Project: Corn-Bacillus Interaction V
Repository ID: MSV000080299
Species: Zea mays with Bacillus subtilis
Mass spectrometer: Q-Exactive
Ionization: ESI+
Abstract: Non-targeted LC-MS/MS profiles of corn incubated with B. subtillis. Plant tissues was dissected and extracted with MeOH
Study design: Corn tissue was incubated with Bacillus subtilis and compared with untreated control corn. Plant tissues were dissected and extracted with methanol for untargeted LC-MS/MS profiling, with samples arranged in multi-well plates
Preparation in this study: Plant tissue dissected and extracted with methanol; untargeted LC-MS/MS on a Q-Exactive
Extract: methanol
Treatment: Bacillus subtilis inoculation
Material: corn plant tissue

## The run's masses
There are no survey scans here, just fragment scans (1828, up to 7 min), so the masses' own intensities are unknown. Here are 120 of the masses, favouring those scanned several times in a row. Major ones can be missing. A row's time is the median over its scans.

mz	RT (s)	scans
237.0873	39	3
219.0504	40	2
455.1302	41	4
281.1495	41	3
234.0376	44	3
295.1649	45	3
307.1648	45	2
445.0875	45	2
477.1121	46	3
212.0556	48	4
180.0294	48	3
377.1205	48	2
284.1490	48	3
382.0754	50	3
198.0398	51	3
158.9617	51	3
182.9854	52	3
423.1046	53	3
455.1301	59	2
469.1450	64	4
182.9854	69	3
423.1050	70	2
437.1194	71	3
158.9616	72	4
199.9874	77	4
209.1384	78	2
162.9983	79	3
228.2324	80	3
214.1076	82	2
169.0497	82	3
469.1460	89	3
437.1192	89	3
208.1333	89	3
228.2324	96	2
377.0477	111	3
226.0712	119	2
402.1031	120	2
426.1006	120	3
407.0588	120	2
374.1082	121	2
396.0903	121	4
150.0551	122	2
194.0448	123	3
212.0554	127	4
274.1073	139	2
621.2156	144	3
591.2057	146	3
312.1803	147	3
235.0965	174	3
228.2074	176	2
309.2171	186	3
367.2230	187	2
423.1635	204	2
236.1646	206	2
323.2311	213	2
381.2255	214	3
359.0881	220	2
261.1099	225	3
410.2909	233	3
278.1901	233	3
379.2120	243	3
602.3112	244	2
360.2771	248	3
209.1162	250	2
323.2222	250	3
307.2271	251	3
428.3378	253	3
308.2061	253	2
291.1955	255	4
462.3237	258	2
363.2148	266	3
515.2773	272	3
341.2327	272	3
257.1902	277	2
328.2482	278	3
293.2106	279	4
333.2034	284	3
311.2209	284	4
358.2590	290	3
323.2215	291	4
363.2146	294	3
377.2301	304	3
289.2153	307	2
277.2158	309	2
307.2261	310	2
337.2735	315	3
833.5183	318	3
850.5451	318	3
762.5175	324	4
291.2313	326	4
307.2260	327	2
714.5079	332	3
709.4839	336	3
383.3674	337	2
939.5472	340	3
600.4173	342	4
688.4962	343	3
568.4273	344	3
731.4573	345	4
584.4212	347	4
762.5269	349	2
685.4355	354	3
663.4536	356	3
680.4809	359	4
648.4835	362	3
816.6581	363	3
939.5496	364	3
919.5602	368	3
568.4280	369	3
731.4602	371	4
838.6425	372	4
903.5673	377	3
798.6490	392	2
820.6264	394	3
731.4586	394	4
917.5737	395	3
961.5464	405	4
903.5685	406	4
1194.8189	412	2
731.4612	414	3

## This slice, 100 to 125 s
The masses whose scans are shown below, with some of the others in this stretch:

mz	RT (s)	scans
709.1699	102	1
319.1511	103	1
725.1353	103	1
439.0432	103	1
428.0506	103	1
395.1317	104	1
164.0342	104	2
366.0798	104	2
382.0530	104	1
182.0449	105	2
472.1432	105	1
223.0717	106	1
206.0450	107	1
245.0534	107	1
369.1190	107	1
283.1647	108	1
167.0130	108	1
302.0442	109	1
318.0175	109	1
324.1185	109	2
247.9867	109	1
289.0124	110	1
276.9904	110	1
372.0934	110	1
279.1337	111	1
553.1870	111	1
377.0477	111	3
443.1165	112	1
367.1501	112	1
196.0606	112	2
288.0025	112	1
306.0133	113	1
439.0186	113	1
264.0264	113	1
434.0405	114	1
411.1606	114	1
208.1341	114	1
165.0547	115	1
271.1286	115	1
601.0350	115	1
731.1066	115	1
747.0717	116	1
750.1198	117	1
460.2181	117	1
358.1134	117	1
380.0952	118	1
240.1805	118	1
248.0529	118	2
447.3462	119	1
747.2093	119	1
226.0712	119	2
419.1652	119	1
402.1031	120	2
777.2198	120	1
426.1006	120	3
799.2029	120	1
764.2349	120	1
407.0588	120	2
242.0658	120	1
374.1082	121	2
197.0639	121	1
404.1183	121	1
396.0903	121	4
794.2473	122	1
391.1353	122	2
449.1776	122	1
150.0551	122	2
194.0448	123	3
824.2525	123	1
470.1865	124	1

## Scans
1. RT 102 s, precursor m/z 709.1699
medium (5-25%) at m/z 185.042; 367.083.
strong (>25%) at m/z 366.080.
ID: Best ion formula, uncertain: C28H34N2NaO18+.
Assigned peaks:
  185.042 = C6H10NaO5+
  366.080 = C14H17NNaO9+

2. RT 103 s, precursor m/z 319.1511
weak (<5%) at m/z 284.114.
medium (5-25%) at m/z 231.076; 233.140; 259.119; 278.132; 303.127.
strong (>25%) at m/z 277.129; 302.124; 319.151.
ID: Best ion formula, uncertain: C14H19N6O3+.
Assigned peaks:
  231.076 = C12H11N2O3+
  233.140 = C12H17N4O+
  259.119 = C13H15N4O2+
  277.129 = C13H17N4O3+
  284.114 = C14H14N5O2+
  302.124 = C14H16N5O3+
  319.151 = precursor

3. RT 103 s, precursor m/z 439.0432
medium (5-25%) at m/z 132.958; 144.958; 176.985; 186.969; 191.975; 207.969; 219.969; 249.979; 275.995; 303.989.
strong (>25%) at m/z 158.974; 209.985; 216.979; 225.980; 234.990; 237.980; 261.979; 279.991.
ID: Likely inorganic or metal-containing ion.

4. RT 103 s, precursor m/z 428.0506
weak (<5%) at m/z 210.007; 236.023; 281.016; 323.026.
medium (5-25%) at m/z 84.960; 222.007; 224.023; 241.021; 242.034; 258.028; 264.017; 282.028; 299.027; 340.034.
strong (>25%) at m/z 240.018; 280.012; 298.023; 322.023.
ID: Candidate ion formulas, none certain: C13H20NO11P2+, score 0.09. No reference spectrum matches.

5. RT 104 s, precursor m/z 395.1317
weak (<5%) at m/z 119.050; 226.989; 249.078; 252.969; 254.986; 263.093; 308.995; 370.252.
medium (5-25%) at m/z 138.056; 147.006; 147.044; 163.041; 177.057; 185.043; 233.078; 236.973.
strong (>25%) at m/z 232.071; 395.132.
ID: [M+Na]+ of C17H24O9; a weak lead is Syringin, COc1cc(C=CCO)cc(OC)c1OC1OC(CO)C(O)C(O)C1O or something close to it.
Assigned peaks:
  119.050 = C8H7O+
  147.006 = C6H4NaO3+
  147.044 = C9H7O2+
  185.043 = C6H10NaO5+
  232.071 = C11H13NaO4+•
  233.078 = C11H14NaO4+
  395.132 = precursor
Chance of each structure for C17H24O9 [M+Na]+:
  Syringin, COc1cc(C=CCO)cc(OC)c1OC1OC(CO)C(O)C(O)C1O 0.32
  COc1cc(C=CCO)cc(CO)c1OC1OC(CO)C(O)C(O)C1O 0.07
  COc1ccc(C=CCO)c(OC)c1OC1OC(CO)C(O)C(O)C1O 0.03
  other 0.58

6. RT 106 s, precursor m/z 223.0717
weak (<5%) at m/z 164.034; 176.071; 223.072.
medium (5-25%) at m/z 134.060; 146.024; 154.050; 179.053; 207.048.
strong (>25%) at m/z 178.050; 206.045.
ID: Ion formula C10H11N2O4+; adduct and structure open.
Assigned peaks:
  134.060 = C8H8NO+
  154.050 = C7H8NO3+
  164.034 = C8H6NO3+
  178.050 = C9H8NO3+
  206.045 = C10H8NO4+
  223.072 = precursor

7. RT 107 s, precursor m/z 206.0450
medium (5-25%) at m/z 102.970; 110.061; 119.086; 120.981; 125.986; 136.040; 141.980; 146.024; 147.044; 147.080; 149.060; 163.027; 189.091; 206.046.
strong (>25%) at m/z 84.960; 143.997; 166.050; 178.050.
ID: Best ion formula, uncertain: C10H8NO4+. Some main peaks are unassigned, so the spectrum may be mixed.

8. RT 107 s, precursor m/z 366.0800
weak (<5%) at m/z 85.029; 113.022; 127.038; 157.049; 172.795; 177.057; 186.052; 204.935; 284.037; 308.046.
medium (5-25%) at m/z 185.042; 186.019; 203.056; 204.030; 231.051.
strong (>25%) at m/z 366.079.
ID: [M+Na]+ of C14H17NO9; a weak lead is DIBOA + O-Hex, O=C1C(OC2OC(CO)C(O)C(O)C2O)Oc2ccccc2N1O or something close to it.
Assigned peaks:
  85.029 = C4H5O2+
  113.022 = C3H6NaO3+
  127.038 = C6H7O3+
  157.049 = C7H9O4+
  185.042 = C6H10NaO5+
  186.052 = C9H9NNaO2+
  203.056 = C8H11O6+
  204.030 = C10H6NO4+
  231.051 = C9H11O7+
  284.037 = C9H11NNaO8+
  366.079 = precursor
Chance of each structure for C14H17NO9 [M+Na]+:
  DIBOA + O-Hex, O=C1C(OC2OC(CO)C(O)C(O)C2O)Oc2ccccc2N1O 0.26
  O=C1C(O)Oc2ccccc2N1OC1OC(CO)C(O)C(O)C1O 0.05
  O=C1C(OC2OC(CO)C(O)C(O)C2O)c2ccccc2ON1O 0.04
  O=C1C(OC2C(CO)OC(O)C(O)C2O)Oc2ccccc2N1O 0.04
  other 0.61

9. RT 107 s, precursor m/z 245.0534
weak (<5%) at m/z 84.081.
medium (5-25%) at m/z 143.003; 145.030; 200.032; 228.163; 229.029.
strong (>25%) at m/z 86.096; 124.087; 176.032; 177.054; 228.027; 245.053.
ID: Ion formula C10H10N2NaO4+; adduct and structure open. Another ion of the same compound would help confirm this.
Assigned peaks:
  176.032 = C7H7NNaO3+
  177.054 = C10H9O3+
  200.032 = C9H7NNaO3+
  228.027 = C10H7NNaO4+
  245.053 = precursor

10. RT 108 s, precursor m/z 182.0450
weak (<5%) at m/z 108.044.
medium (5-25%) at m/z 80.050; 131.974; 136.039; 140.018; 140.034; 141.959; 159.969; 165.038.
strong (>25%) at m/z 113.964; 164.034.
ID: C8H8NO4+; most likely C8H7NO4 as [M+H]+. No structure assigned.
Assigned peaks:
  80.050 = C5H6N+
  108.044 = C6H6NO+
  136.039 = C7H6NO2+
  140.034 = C6H6NO3+
  164.034 = C8H6NO3+
Chance of each structure for C8H7NO4 [M+H]+:
  DIBOA, O=C1C(O)Oc2ccccc2N1O 0.10
  4-aminophthalic acid, Nc1ccc(C(=O)O)c(C(=O)O)c1 0.08
  3-Aminophthalic acid, Nc1cccc(C(=O)O)c1C(=O)O 0.04
  other 0.78

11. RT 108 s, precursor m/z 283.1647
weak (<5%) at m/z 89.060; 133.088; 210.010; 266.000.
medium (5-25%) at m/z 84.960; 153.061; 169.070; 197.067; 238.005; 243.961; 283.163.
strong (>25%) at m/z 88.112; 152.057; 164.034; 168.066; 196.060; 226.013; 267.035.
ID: Best ion formula, uncertain: C14H23N2O4+.
Assigned peaks:
  88.112 = C5H14N+
  168.066 = C8H10NO3+
  196.060 = C9H10NO4+
  283.163 = precursor

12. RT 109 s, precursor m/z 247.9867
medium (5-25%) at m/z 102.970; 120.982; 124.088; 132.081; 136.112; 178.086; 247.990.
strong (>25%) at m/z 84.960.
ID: No formula scored well. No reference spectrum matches.

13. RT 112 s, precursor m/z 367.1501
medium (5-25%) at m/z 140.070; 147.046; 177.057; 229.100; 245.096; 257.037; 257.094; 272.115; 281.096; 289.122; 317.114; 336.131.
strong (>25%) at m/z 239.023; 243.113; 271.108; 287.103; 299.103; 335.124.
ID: C17H23N2O7+; most likely C17H22N2O7 as [M+H]+. No structure assigned.
Assigned peaks:
  140.070 = C7H10NO2+
  177.057 = C13H7N+•
  243.113 = C14H15N2O2+
  271.108 = C15H15N2O3+
  272.115 = C15H16N2O3+•
  287.103 = C15H15N2O4+
  299.103 = C16H15N2O4+
  317.114 = C16H17N2O5+
  335.124 = C16H19N2O6+

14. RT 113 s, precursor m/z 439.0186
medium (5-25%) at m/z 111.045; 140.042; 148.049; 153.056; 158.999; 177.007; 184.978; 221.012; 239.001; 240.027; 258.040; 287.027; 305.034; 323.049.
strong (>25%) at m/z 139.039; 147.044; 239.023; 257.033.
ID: Candidate ion formulas, none certain: C11H17N2NaO11PS+, score 0.33; C15H11N4O10S+, score 0.25. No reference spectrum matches.

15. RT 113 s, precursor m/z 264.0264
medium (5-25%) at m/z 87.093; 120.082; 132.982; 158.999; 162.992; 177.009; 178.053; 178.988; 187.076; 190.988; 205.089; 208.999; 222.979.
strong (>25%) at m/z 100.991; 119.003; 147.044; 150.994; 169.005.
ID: Ion formula C10H11KNO5+; adduct and structure open. Another ion of the same compound would help confirm this.

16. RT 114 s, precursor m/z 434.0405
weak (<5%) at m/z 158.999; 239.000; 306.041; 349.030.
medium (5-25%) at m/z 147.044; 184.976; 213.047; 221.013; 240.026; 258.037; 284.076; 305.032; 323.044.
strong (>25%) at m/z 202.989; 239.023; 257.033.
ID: Candidate ion formulas, none certain: C19H11F3N3O4S+, score 0.37. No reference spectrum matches.

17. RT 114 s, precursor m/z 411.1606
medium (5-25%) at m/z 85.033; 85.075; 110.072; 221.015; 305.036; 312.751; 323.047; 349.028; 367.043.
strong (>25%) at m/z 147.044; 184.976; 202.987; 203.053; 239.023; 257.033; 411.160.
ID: Best ion formula, uncertain: C18H28NaO9+. Some main peaks are unassigned, so the spectrum may be mixed.

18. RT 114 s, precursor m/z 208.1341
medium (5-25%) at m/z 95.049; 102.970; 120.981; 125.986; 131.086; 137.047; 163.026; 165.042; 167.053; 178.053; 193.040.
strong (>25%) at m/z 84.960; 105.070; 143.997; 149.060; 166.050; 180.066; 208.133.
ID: Best ion formula, uncertain: C12H18NO2+. This spectrum alone may not be enough to confirm it. Some main peaks are unassigned, so the spectrum may be mixed.

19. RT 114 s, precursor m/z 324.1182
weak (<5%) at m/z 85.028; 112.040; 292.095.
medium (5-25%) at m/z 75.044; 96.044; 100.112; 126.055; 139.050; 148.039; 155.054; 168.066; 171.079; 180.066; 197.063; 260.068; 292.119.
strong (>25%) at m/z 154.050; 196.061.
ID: Best ion formula, uncertain: C14H18N3O6+.
Assigned peaks:
  75.044 = C3H7O2+
  85.028 = C4H5O2+
  96.044 = C5H6NO+
  100.112 = C6H14N+
  112.040 = C5H6NO2+
  126.055 = C6H8NO2+
  139.050 = C6H7N2O2+
  148.039 = C8H6NO2+
  154.050 = C7H8NO3+
  168.066 = C8H10NO3+
  180.066 = C9H10NO3+
  196.061 = C9H10NO4+

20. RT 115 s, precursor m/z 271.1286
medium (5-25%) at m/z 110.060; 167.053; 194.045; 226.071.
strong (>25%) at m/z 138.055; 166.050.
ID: Best ion formula, uncertain: C12H19N2O5+.
Assigned peaks:
  110.060 = C6H8NO+
  138.055 = C7H8NO2+
  166.050 = C8H8NO3+
  194.045 = C9H8NO4+
  226.071 = C10H12NO5+
Chance of each structure for C12H15NO5 [M+NH4]+:
  CCOC1Oc2cc(OC)ccc2N(OC)C1=O (in silico) 0.11
  other 0.89

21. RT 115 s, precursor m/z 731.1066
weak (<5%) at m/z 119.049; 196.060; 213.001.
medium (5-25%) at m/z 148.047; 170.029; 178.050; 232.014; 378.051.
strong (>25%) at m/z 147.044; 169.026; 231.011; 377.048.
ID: Ion formula C30H28NaO20+; adduct and structure open.
Assigned peaks:
  119.049 = C8H7O+
  147.044 = C9H7O2+
  169.026 = C9H6NaO2+
  213.001 = C6H6NaO7+
  231.011 = C6H8NaO8+
  377.048 = C15H14NaO10+
Chance of each structure for C15H14O10 [2M+Na]+:
  O=C(O)CC(O)(C(=O)O)C(OC(=O)C=Cc1ccc(O)cc1)C(=O)O 0.23
  other 0.77

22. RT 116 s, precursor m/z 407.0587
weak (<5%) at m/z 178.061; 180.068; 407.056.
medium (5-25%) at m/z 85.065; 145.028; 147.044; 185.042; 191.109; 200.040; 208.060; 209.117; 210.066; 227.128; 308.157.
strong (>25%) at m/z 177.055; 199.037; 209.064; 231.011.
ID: [M+Na]+ of C16H16O11; a weak lead is 2-Feruloylhydroxycitric acid, COc1cc(C=CC(=O)OC(C(=O)O)C(O)(CC(=O)O)C(=O)O)ccc1O or something close to it.
Assigned peaks:
  85.065 = C5H9O+
  145.028 = C9H5O2+
  147.044 = C9H7O2+
  177.055 = C10H9O3+
  185.042 = C6H10NaO5+
  199.037 = C10H8NaO3+
  231.011 = C6H8NaO8+
  407.056 = precursor
Chance of each structure for C16H16O11 [M+Na]+:
  2-Feruloylhydroxycitric acid, COc1cc(C=CC(=O)OC(C(=O)O)C(O)(CC(=O)O)C(=O)O)ccc1O 0.38
  other 0.62

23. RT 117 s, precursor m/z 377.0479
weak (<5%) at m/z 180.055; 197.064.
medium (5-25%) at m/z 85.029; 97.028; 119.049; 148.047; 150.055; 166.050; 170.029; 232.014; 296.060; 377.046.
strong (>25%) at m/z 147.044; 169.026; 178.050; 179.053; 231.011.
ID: C15H14NaO10+; most likely C15H14O10 as [M+Na]+. No structure assigned.
Assigned peaks:
  85.029 = C4H5O2+
  97.028 = C5H5O2+
  119.049 = C8H7O+
  147.044 = C9H7O2+
  169.026 = C9H6NaO2+
  231.011 = C6H8NaO8+
  377.046 = precursor
Chance of each structure for C15H14O10 [M+Na]+:
  O=C(O)CC(O)(C(=O)O)C(OC(=O)C=Cc1ccc(O)cc1)C(=O)O 0.44
  other 0.56

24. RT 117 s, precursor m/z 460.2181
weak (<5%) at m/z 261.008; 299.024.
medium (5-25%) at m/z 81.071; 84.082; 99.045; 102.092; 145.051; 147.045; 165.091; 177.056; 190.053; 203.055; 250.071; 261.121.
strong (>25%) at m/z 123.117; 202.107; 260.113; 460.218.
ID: Best ion formula, uncertain: C21H34NO10+.
Assigned peaks:
  81.071 = C6H9+
  84.082 = C5H10N+
  99.045 = C5H7O2+
  123.117 = C9H15+
  145.051 = C9H7NO+•
  165.091 = C10H13O2+
  202.107 = C9H16NO4+
  203.055 = C8H11O6+
  250.071 = C12H12NO5+
  260.113 = C11H18NO6+
  460.218 = precursor
Chance of each structure for C21H33NO10 [M+H]+:
  CC1(C)CC(OC(=O)CCC(=O)O)CC(C)(C)N1CCOC(=O)CCC(=O)OCC(=O)O (in silico) 0.11
  other 0.89

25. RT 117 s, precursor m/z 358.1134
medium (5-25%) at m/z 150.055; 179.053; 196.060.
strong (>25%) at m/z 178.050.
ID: Likely HMBOA + O-Hex, COc1ccc2c(c1)OC(OC1OC(CO)C(O)C(O)C1O)C(=O)N2 or a close isomer (C15H19NO9, [M+H]+).
Assigned peaks:
  150.055 = C8H8NO2+
  178.050 = C9H8NO3+
  196.060 = C9H10NO4+

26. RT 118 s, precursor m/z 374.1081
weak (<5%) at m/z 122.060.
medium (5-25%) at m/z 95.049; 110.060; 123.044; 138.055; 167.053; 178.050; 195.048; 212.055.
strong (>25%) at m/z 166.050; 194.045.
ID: Tentative: DIMBOA + O-Hex (C15H19NO10, [M+H]+), COc1ccc2c(c1)OC(OC1OC(CO)C(O)C(O)C1O)C(=O)N2O, or a close isomer.
Assigned peaks:
  95.049 = C6H7O+
  110.060 = C6H8NO+
  122.060 = C7H8NO+
  138.055 = C7H8NO2+
  166.050 = C8H8NO3+
  178.050 = C9H8NO3+
  194.045 = C9H8NO4+
  212.055 = C9H10NO5+

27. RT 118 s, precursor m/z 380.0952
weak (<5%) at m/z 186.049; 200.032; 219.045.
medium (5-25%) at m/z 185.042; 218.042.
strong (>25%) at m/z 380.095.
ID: Elutes with scan 25, and together they fit one molecule, C15H19NO9, as [M+H]+ there and [M+Na]+ here. Likely HMBOA + O-Hex, COc1ccc2c(c1)OC(OC1OC(CO)C(O)C(O)C1O)C(=O)N2 or a close isomer (C15H19NO9, [M+Na]+).
Assigned peaks:
  185.042 = C6H10NaO5+
  200.032 = C9H7NNaO3+
  218.042 = C9H9NNaO4+
  380.095 = precursor

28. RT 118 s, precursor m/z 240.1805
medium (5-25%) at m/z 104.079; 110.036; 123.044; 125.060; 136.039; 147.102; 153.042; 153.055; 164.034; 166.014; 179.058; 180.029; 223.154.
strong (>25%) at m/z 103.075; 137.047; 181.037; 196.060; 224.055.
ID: Ion formula C10H26NO5+; adduct and structure open. A better scan would help confirm this. Some main peaks are unassigned, so the spectrum may be mixed.

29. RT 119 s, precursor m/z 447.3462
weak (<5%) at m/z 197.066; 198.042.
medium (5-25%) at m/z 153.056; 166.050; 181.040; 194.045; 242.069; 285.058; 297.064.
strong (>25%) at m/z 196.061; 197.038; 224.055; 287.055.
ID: Best ion formula, uncertain: C28H47O4+. A better scan would help confirm this. Some main peaks are unassigned, so the spectrum may be mixed.

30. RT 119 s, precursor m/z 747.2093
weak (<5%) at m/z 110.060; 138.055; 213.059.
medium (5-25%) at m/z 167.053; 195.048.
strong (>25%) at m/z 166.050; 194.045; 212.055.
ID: Comes out with scan 26, and the two masses fit one molecule, C15H19NO10, as [M+H]+ there and [2M+H]+ here. So this ion is probably C30H39N2O20+.
Assigned peaks:
  110.060 = C6H8NO+
  138.055 = C7H8NO2+
  166.050 = C8H8NO3+
  194.045 = C9H8NO4+
  212.055 = C9H10NO5+

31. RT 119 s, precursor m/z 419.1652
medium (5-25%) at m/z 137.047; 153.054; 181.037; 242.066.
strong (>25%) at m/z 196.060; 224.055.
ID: C17H27N2O10+; most likely C17H23NO10 as [M+NH4]+. No structure assigned.
Assigned peaks:
  153.054 = C8H9O3+
  181.037 = C8H7NO4+•
  196.060 = C9H10NO4+
  224.055 = C10H10NO5+
  242.066 = C10H12NO6+

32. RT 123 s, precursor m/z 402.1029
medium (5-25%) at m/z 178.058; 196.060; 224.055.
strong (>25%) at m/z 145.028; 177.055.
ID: Elutes with scan 22, and together they fit one molecule, C16H16O11, as [M+Na]+ there and [M+NH4]+ here. The ion is then C16H20NO11+.
Assigned peaks:
  145.028 = C9H5O2+
  177.055 = C10H9O3+
  196.060 = C9H10NO4+
  224.055 = C10H10NO5+

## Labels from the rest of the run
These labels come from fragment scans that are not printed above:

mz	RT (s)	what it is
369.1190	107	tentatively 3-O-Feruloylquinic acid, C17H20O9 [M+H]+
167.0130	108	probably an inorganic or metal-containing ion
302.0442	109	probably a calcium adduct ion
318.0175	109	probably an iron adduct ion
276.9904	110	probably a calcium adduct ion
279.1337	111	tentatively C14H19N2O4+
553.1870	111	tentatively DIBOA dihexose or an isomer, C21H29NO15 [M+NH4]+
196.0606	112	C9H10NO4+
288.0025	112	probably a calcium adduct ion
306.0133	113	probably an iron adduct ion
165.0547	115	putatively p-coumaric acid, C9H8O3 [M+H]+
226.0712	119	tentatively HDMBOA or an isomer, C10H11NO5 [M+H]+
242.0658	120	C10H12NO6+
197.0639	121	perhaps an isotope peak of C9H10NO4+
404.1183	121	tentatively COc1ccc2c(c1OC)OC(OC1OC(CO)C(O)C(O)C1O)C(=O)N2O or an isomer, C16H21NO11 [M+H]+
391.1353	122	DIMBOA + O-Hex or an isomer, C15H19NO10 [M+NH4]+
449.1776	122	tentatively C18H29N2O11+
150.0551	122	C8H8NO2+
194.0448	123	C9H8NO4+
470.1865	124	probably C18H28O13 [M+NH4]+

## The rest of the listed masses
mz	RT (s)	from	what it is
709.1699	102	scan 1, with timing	probably [2M+Na]+ of the molecule that gives 366.0798 (tentatively DIBOA + O-Hex or an isomer)
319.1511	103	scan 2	tentatively C14H19N6O3+
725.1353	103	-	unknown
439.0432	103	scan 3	probably an inorganic or metal-containing ion
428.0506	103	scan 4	unknown
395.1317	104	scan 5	tentatively Syringin or an isomer, C17H24O9 [M+Na]+
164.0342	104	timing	probably [M+H-H2O]+ of the molecule that gives 182.0449 (C8H7NO4)
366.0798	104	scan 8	tentatively DIBOA + O-Hex or an isomer, C14H17NO9 [M+Na]+
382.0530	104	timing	probably [M+K]+ of the molecule that gives 366.0798 (tentatively DIBOA + O-Hex or an isomer)
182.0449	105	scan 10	probably C8H7NO4 [M+H]+
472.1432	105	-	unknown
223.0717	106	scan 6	C10H11N2O4+
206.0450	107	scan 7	tentatively C10H8NO4+ (the spectrum may be mixed)
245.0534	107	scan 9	probably C10H10N2NaO4+
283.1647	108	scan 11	tentatively C14H23N2O4+
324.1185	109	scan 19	tentatively C14H18N3O6+
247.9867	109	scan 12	unknown
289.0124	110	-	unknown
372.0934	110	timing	probably [M+NH4]+ of the molecule that gives 377.0477 (C15H14O10)
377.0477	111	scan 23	probably C15H14O10 [M+Na]+
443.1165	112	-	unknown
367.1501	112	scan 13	probably C17H22N2O7 [M+H]+
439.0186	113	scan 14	unknown
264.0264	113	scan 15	probably C10H11KNO5+
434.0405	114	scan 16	unknown
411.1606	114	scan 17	tentatively C18H28NaO9+ (the spectrum may be mixed)
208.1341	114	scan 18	tentatively C12H18NO2+ (the spectrum may be mixed)
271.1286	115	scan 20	tentatively C12H19N2O5+
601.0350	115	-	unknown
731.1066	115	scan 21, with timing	probably [2M+Na]+ of the molecule that gives 377.0477 (C15H14O10)
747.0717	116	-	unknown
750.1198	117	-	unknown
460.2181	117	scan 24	tentatively C21H34NO10+
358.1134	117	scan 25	likely HMBOA + O-Hex or an isomer, C15H19NO9 [M+H]+
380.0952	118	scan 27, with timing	probably [M+Na]+ of the molecule that gives 358.1134 (likely HMBOA + O-Hex or an isomer)
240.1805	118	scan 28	probably C10H26NO5+ (the spectrum may be mixed)
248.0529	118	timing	probably [M+Na]+ of the molecule that gives 226.0712 (tentatively HDMBOA or an isomer)
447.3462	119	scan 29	tentatively C28H47O4+ (the spectrum may be mixed)
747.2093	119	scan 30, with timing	probably [2M+H]+ of the molecule that gives 391.1353 (DIMBOA + O-Hex or an isomer)
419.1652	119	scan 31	probably C17H23NO10 [M+NH4]+
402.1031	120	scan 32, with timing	probably [M+NH4]+ of the molecule that gives 407.0588 (tentatively 2-Feruloylhydroxycitric acid or an isomer)
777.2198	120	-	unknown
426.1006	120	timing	probably [M+Na]+ of the molecule that gives 404.1183 (C16H21NO11)
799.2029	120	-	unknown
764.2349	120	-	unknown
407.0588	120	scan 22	tentatively 2-Feruloylhydroxycitric acid or an isomer, C16H16O11 [M+Na]+
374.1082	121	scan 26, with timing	probably [M+H]+ of the molecule that gives 391.1353 (DIMBOA + O-Hex or an isomer)
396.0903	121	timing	probably [M+Na]+ of the molecule that gives 391.1353 (DIMBOA + O-Hex or an isomer)
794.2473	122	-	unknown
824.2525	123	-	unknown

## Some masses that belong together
- At 104 s, 3 masses probably come from one molecule, tentatively DIBOA + O-Hex or an isomer (C14H17NO9): 366.0798 [M+Na]+, 382.0530 [M+K]+ and 709.1699 [2M+Na]+.
- At 105 s, 2 masses probably come from one molecule, C8H7NO4: 182.0449 [M+H]+ and 164.0342 [M+H-H2O]+.
- At 111 s, 3 masses probably come from one molecule, C15H14O10: 377.0477 [M+Na]+, 372.0934 [M+NH4]+ and 731.1066 [2M+Na]+.
- At 117 s, 2 masses probably come from one molecule, likely HMBOA + O-Hex or an isomer (C15H19NO9): 358.1134 [M+H]+ and 380.0952 [M+Na]+.
- At 119 s, 2 masses probably come from one molecule, tentatively HDMBOA or an isomer (C10H11NO5): 226.0712 [M+H]+ and 248.0529 [M+Na]+.
- At 120 s, 2 masses probably come from one molecule, tentatively 2-Feruloylhydroxycitric acid or an isomer (C16H16O11): 407.0588 [M+Na]+ and 402.1031 [M+NH4]+.
- At 121 s, 2 masses probably come from one molecule, tentatively COc1ccc2c(c1OC)OC(OC1OC(CO)C(O)C(O)C1O)C(=O)N2O or an isomer (C16H21NO11): 404.1183 [M+H]+ and 426.1006 [M+Na]+.
- At 122 s, 4 masses probably come from one molecule, DIMBOA + O-Hex or an isomer (C15H19NO10): 391.1353 [M+NH4]+, 374.1082 [M+H]+, 396.0903 [M+Na]+ and 747.2093 [2M+H]+.